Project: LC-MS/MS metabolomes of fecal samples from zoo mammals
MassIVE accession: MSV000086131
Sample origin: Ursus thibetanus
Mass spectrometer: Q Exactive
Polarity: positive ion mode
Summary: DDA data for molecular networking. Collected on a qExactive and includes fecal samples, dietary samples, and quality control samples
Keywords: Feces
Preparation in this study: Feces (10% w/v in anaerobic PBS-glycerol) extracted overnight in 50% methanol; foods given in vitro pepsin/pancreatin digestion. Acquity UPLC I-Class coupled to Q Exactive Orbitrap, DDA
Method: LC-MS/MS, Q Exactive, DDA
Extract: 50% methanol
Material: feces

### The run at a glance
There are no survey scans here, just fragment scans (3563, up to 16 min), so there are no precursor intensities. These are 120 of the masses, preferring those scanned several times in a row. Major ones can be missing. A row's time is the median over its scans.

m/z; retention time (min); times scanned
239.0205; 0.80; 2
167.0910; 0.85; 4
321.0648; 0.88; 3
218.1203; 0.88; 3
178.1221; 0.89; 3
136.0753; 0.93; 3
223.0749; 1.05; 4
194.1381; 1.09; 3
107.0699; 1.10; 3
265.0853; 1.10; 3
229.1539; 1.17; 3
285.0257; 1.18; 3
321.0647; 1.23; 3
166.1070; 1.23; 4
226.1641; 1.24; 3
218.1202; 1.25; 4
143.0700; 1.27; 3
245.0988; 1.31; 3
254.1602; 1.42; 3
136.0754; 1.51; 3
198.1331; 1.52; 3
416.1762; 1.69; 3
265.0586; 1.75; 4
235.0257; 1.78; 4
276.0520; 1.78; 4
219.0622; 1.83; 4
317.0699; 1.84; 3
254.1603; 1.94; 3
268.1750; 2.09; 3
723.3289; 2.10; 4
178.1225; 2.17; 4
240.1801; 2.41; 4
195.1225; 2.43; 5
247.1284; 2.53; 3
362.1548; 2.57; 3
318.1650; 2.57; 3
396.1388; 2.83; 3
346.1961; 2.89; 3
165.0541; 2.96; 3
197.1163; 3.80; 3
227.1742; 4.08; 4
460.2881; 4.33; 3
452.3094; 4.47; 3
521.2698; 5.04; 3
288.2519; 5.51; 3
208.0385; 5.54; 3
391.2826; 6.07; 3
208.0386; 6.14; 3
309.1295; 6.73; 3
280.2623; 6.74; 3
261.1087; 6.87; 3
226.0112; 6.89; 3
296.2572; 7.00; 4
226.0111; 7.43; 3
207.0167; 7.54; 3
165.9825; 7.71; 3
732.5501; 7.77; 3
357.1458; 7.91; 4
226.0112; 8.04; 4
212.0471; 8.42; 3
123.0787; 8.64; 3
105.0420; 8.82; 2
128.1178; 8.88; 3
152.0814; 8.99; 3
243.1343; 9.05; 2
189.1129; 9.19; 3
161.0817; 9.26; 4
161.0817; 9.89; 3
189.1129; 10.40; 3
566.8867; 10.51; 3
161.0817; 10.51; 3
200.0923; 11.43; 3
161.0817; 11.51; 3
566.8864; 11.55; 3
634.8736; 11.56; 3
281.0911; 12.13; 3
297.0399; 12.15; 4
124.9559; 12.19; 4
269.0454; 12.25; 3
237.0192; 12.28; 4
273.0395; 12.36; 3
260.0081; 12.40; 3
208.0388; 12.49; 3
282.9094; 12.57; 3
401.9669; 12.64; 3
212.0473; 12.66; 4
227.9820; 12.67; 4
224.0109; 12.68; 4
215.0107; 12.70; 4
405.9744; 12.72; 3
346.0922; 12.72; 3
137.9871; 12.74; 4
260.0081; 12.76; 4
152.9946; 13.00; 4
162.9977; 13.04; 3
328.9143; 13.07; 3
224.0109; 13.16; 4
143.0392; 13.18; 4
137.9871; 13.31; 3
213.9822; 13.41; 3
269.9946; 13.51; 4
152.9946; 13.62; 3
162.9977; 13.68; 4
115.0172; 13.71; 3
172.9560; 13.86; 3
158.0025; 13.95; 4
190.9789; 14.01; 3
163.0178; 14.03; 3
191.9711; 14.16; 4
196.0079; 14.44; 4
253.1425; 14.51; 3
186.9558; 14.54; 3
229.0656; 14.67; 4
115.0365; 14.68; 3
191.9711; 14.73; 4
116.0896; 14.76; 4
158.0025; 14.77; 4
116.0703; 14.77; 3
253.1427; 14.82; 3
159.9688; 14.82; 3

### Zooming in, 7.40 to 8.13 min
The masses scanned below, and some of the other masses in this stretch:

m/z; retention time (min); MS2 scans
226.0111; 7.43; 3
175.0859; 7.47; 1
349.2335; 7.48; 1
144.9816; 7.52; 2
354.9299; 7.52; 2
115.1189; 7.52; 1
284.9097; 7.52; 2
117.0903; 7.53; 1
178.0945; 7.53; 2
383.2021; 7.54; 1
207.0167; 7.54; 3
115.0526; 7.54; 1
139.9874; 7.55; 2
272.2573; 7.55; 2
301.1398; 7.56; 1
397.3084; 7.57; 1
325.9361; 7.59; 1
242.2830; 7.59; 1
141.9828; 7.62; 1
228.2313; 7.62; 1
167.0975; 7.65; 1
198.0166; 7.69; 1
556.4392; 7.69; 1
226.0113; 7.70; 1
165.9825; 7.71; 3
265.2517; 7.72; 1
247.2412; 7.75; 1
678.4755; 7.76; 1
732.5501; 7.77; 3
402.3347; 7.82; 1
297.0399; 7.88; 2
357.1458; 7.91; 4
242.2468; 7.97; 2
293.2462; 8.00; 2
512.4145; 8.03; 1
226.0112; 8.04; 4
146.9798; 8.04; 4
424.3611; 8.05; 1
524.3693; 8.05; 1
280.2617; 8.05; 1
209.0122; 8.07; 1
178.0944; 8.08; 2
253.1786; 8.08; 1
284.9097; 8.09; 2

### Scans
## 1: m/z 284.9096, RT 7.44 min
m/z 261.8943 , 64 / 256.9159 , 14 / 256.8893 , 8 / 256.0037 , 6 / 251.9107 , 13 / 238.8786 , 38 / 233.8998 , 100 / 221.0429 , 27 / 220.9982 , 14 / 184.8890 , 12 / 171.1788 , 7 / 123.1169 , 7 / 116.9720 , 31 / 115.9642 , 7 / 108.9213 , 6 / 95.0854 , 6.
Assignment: Reads as inorganic or metal-containing ion. Estimated probability 0.80.

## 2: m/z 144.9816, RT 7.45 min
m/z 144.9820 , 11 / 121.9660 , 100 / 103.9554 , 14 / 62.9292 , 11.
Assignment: Reads as inorganic or metal-containing ion. Estimated probability 0.80.

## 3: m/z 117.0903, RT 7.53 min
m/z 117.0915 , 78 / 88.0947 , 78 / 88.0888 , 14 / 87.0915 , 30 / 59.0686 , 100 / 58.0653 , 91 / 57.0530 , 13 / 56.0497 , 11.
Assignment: By mass alone: 87.0915 C4H11N2+, 58.0653 C3H8N+, 56.0497 C3H6N+. No formula scored well. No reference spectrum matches.

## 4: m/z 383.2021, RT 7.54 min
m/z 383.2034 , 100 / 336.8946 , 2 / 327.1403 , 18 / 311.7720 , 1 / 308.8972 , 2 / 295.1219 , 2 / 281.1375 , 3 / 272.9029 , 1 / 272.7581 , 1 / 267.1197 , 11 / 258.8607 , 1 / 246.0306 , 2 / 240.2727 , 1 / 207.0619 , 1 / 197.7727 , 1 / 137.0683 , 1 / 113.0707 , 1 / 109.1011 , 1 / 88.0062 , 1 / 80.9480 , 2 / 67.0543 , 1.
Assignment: Tentatively Tributyl citrate, CCCCOC(=O)CC(O)(CC(=O)OCCCC)C(=O)OCCCC (C18H32O7, [M+Na]+). Estimated probability 0.70.
Ranked candidates for C18H32O7 [M+Na]+:
Tributyl citrate, CCCCOC(=O)CC(O)(CC(=O)OCCCC)C(=O)OCCCC (0.70)
tris(2-methylpropyl) 2-hydroxypropane-1,2,3-tricarboxylate, CC(C)COC(=O)CC(O)(CC(=O)OCC(C)C)C(=O)OCC(C)C (0.12)
CCCCOC(=O)CC(CCCC)(OCC(=O)O)C(=O)OCCCC (0.03)
something else (0.15)
Peaks:
383.2034 C18H32NaO7+ precursor
327.1403 C14H24NaO7+ loss of C4H8
281.1375 C15H21O5+
267.1197 C12H20NaO5+
207.0619 C9H12NaO4+
109.1011 C8H13+
67.0543 C5H7+

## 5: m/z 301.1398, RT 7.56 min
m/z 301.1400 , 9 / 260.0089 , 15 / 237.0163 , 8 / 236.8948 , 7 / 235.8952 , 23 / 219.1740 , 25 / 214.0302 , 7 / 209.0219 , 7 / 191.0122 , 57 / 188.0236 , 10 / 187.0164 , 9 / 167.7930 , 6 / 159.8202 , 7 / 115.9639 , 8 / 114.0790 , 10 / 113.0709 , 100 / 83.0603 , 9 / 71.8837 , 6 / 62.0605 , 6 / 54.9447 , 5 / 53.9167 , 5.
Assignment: Tentative composition C16H22NaO4+. Another ion of the same compound would help confirm this. Much of the strong signal is not assigned to this ion.

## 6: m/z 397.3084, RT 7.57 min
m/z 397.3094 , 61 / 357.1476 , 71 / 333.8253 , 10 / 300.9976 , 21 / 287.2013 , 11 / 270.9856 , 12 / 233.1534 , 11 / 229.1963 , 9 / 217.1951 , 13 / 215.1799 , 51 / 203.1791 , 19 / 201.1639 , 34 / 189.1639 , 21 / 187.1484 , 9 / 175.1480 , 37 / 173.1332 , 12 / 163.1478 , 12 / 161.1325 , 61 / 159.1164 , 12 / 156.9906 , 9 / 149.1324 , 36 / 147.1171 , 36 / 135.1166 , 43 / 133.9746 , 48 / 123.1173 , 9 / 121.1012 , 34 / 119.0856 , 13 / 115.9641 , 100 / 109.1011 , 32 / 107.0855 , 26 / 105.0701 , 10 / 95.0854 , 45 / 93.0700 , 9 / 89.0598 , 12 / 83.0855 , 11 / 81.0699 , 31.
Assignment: Composition C27H41O2+; not identified further. Estimated probability 0.97. Likely class: Steroids and steroid derivatives.
Ranked candidates for C27H44O4 [M+H-2H2O]+:
3alpha,7beta-dihydroxy-5beta-cholest-24-en-26-oic acid, CC(=CCCC(C)C1CCC2C3C(O)CC4CC(O)CCC4(C)C3CCC12C)C(=O)O (0.07)
CC(=CCCC(C)C1CCC2C3CC(O)C4CC(O)CCC4(C)C3CCC12C)C(=O)O (0.03)
CC(CCC=CCC(=O)O)C1CCC2C3C(O)CC4CC(O)CCC4(C)C3CCC12C (0.03)
something else (0.87)
Peaks:
397.3094 C27H41O2+ precursor
287.2013 C19H27O2+
233.1534 C15H21O2+
217.1951 C16H25+
215.1799 C16H23+
203.1791 C15H23+
201.1639 C15H21+
189.1639 C14H21+
187.1484 C14H19+
175.1480 C13H19+
173.1332 C13H17+
163.1478 C12H19+
161.1325 C12H17+
159.1164 C12H15+
149.1324 C11H17+
147.1171 C11H15+
135.1166 C10H15+
123.1173 C9H15+
121.1012 C9H13+
119.0856 C9H11+
109.1011 C8H13+
107.0855 C8H11+
105.0701 C8H9+
95.0854 C7H11+
93.0700 C7H9+
83.0855 C6H11+
81.0699 C6H9+

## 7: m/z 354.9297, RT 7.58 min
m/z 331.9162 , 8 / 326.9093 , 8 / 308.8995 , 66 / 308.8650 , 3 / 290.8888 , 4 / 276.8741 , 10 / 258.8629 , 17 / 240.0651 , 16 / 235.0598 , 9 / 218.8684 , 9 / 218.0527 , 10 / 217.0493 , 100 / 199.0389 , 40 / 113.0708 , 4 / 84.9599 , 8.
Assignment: Reads as inorganic or metal-containing ion. This scan alone may not settle the call. Estimated probability 0.71.

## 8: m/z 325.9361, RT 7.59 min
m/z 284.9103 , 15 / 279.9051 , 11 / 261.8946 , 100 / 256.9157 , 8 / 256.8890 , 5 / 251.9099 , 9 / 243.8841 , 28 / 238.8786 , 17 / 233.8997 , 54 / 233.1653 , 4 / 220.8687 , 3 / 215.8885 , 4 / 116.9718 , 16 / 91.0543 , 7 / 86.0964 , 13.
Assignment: Reads as inorganic or metal-containing ion. Estimated probability 0.80.

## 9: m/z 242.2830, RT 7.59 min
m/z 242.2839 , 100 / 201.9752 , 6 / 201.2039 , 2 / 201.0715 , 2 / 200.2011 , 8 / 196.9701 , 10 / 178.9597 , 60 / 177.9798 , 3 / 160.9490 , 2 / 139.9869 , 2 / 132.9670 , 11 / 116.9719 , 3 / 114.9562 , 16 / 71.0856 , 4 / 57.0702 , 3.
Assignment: Tentative composition C16H36N+. The call may need more than this one scan.

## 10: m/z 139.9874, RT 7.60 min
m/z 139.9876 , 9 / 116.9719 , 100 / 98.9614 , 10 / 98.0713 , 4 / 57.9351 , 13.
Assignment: Reads as nickel adduct ion (NiC4H6N2+). Estimated probability 0.60.

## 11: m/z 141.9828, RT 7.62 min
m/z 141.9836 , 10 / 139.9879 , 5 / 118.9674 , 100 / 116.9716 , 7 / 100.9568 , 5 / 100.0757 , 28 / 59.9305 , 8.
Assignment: Reads as inorganic or metal-containing ion. Estimated probability 0.80.

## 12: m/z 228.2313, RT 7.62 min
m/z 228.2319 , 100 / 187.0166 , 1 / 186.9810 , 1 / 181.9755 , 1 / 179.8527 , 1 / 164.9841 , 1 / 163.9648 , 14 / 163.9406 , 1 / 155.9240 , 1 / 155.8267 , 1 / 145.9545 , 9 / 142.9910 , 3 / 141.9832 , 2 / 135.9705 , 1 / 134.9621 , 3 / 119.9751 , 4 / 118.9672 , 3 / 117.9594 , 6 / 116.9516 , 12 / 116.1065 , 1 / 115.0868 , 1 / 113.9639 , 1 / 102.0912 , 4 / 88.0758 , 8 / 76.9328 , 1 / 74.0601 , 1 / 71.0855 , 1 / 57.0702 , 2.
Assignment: Composition C14H30NO+; not identified further.

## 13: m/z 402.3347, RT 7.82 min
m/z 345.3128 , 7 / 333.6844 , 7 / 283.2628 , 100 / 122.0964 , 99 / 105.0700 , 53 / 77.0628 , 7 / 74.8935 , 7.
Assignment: Tentative composition C26H44NO2+. Estimated probability 0.78.
Ranked candidates:
CCCC=CC=CC(=O)OC1CC2C(CCCCC(O)CCC)CCCC2NC1C as [M+H-H2O]+ (0.17)
C=CC(=O)OCC[N+](C)(C)Cc1ccc(CCCCCCCCCCCC)cc1 as [M]+ (0.10)
something else (0.73)
Peaks:
283.2628 C18H35O2+
122.0964 C8H12N+
105.0700 C8H9+

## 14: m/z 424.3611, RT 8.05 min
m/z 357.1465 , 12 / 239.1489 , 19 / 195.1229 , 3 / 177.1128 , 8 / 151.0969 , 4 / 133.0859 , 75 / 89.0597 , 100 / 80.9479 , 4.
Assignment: Likely Laureth-5, CCCCCCCCCCCCOCCOCCOCCOCCOCCO or a close isomer (C22H46O6, [M+NH4]+). Estimated probability 0.77.
Ranked candidates for C22H46O6 [M+NH4]+:
Laureth-5, CCCCCCCCCCCCOCCOCCOCCOCCOCCO (0.48)
CCCCCCCCCCC(C)OCCOCCOCCOCCOCCO (0.17)
CCCCCCCCCC(CC)OCCOCCOCCOCCOCCO (0.09)
CCCCCCCC(CCCC)OCCOCCOCCOCCOCCO (0.04)
something else (0.22)
Peaks:
239.1489 C10H23O6+

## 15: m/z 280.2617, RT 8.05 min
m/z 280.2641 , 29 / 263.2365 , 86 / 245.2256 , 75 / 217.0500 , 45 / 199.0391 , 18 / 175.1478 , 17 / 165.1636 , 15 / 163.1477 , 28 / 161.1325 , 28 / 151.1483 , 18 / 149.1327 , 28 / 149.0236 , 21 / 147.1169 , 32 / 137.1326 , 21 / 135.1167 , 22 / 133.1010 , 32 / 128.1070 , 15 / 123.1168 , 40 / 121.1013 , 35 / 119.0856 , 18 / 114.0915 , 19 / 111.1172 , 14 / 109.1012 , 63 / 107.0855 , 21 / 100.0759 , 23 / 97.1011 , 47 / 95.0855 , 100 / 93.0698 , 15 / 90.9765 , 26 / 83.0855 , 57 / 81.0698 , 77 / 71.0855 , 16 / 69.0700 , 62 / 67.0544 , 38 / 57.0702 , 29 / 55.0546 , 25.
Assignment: Tentatively the lipid FA 18:2 amide (C18H33NO, [M+H]+). Estimated probability 0.66.
Peaks:
280.2641 C18H34NO+ precursor
263.2365 C18H31O+ loss of NH3
245.2256 C18H29+ loss of H2O + NH3
165.1636 C12H21+
163.1477 C12H19+
151.1483 C11H19+
149.1327 C11H17+
147.1169 C11H15+
137.1326 C10H17+
135.1167 C10H15+
133.1010 C10H13+
128.1070 C7H14NO+
123.1168 C9H15+
121.1013 C9H13+
119.0856 C9H11+
114.0915 C6H12NO+
111.1172 C8H15+
109.1012 C8H13+
107.0855 C8H11+
100.0759 C5H10NO+
97.1011 C7H13+
95.0855 C7H11+
93.0698 C7H9+
83.0855 C6H11+
81.0698 C6H9+
71.0855 C5H11+
69.0700 C5H9+
67.0544 C5H7+
57.0702 C4H9+
55.0546 C4H7+

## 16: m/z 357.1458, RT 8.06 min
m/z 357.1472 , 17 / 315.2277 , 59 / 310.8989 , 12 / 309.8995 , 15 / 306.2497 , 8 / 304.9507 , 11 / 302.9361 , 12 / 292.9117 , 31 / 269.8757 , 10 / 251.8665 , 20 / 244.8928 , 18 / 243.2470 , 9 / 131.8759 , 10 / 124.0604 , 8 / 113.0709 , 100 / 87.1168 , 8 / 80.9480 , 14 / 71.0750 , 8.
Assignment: By mass alone: 113.0709 C5H9N2O+, 87.1168 C6H15+. No formula scored well. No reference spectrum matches.

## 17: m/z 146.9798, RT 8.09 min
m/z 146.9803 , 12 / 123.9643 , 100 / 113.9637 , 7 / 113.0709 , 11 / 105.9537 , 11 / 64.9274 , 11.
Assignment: Reads as inorganic or metal-containing ion. Estimated probability 0.80.

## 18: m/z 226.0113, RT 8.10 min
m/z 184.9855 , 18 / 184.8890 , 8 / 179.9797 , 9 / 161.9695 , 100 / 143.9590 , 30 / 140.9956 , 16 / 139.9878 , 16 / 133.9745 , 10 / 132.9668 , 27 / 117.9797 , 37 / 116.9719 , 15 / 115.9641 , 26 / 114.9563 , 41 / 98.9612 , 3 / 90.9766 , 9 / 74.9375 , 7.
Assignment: Reads as inorganic or metal-containing ion. Estimated probability 0.80.

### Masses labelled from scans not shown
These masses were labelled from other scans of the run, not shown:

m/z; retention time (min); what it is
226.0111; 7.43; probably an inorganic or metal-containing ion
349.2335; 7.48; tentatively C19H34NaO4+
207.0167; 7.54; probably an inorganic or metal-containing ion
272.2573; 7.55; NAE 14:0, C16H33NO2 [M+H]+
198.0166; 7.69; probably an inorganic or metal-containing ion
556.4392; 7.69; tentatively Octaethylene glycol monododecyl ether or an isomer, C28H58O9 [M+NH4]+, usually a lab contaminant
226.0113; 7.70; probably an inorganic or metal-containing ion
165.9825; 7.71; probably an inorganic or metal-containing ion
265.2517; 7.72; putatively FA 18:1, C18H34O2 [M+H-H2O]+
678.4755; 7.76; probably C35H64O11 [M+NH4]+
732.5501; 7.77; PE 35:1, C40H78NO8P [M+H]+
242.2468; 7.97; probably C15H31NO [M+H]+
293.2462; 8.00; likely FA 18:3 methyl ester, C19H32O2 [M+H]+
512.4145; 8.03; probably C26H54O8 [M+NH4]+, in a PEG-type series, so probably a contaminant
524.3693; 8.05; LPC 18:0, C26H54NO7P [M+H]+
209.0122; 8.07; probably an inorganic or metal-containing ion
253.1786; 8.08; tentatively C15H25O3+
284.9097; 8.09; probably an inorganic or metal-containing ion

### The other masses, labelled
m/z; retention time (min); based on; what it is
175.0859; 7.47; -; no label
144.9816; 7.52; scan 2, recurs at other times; probably an inorganic or metal-containing ion (perhaps background, or a peak's tail)
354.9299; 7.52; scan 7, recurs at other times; probably an inorganic or metal-containing ion (perhaps background, or a peak's tail)
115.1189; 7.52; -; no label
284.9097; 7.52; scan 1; probably an inorganic or metal-containing ion
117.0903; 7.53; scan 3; no label
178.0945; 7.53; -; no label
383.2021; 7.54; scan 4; tentatively Tributyl citrate, C18H32O7 [M+Na]+, usually a lab contaminant
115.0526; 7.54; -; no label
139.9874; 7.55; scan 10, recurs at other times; probably a nickel adduct ion (perhaps background, or a peak's tail)
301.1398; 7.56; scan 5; tentatively C16H22NaO4+ (the spectrum may be mixed)
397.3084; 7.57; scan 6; C27H41O2+
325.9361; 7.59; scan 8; probably an inorganic or metal-containing ion
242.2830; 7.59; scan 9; tentatively C16H36N+
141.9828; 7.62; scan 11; probably an inorganic or metal-containing ion
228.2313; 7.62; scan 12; probably C14H30NO+
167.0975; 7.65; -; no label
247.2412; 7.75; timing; probably [M+H-2H2O]+ of the molecule that gives 265.2517 (putatively FA 18:1)
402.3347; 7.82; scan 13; tentatively C26H44NO2+
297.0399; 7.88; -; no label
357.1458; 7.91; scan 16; no label
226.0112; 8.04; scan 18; probably an inorganic or metal-containing ion
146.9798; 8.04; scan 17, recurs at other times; probably an inorganic or metal-containing ion (perhaps background, or a peak's tail)
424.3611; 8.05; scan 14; likely Laureth-5 or an isomer, C22H46O6 [M+NH4]+, usually a lab contaminant
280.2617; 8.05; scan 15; tentatively FA 18:2 amide, C18H33NO [M+H]+
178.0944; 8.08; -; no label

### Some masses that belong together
- At 7.72 min, 2 masses probably come from one molecule, putatively FA 18:1 (C18H34O2): 265.2517 [M+H-H2O]+ and 247.2412 [M+H-2H2O]+.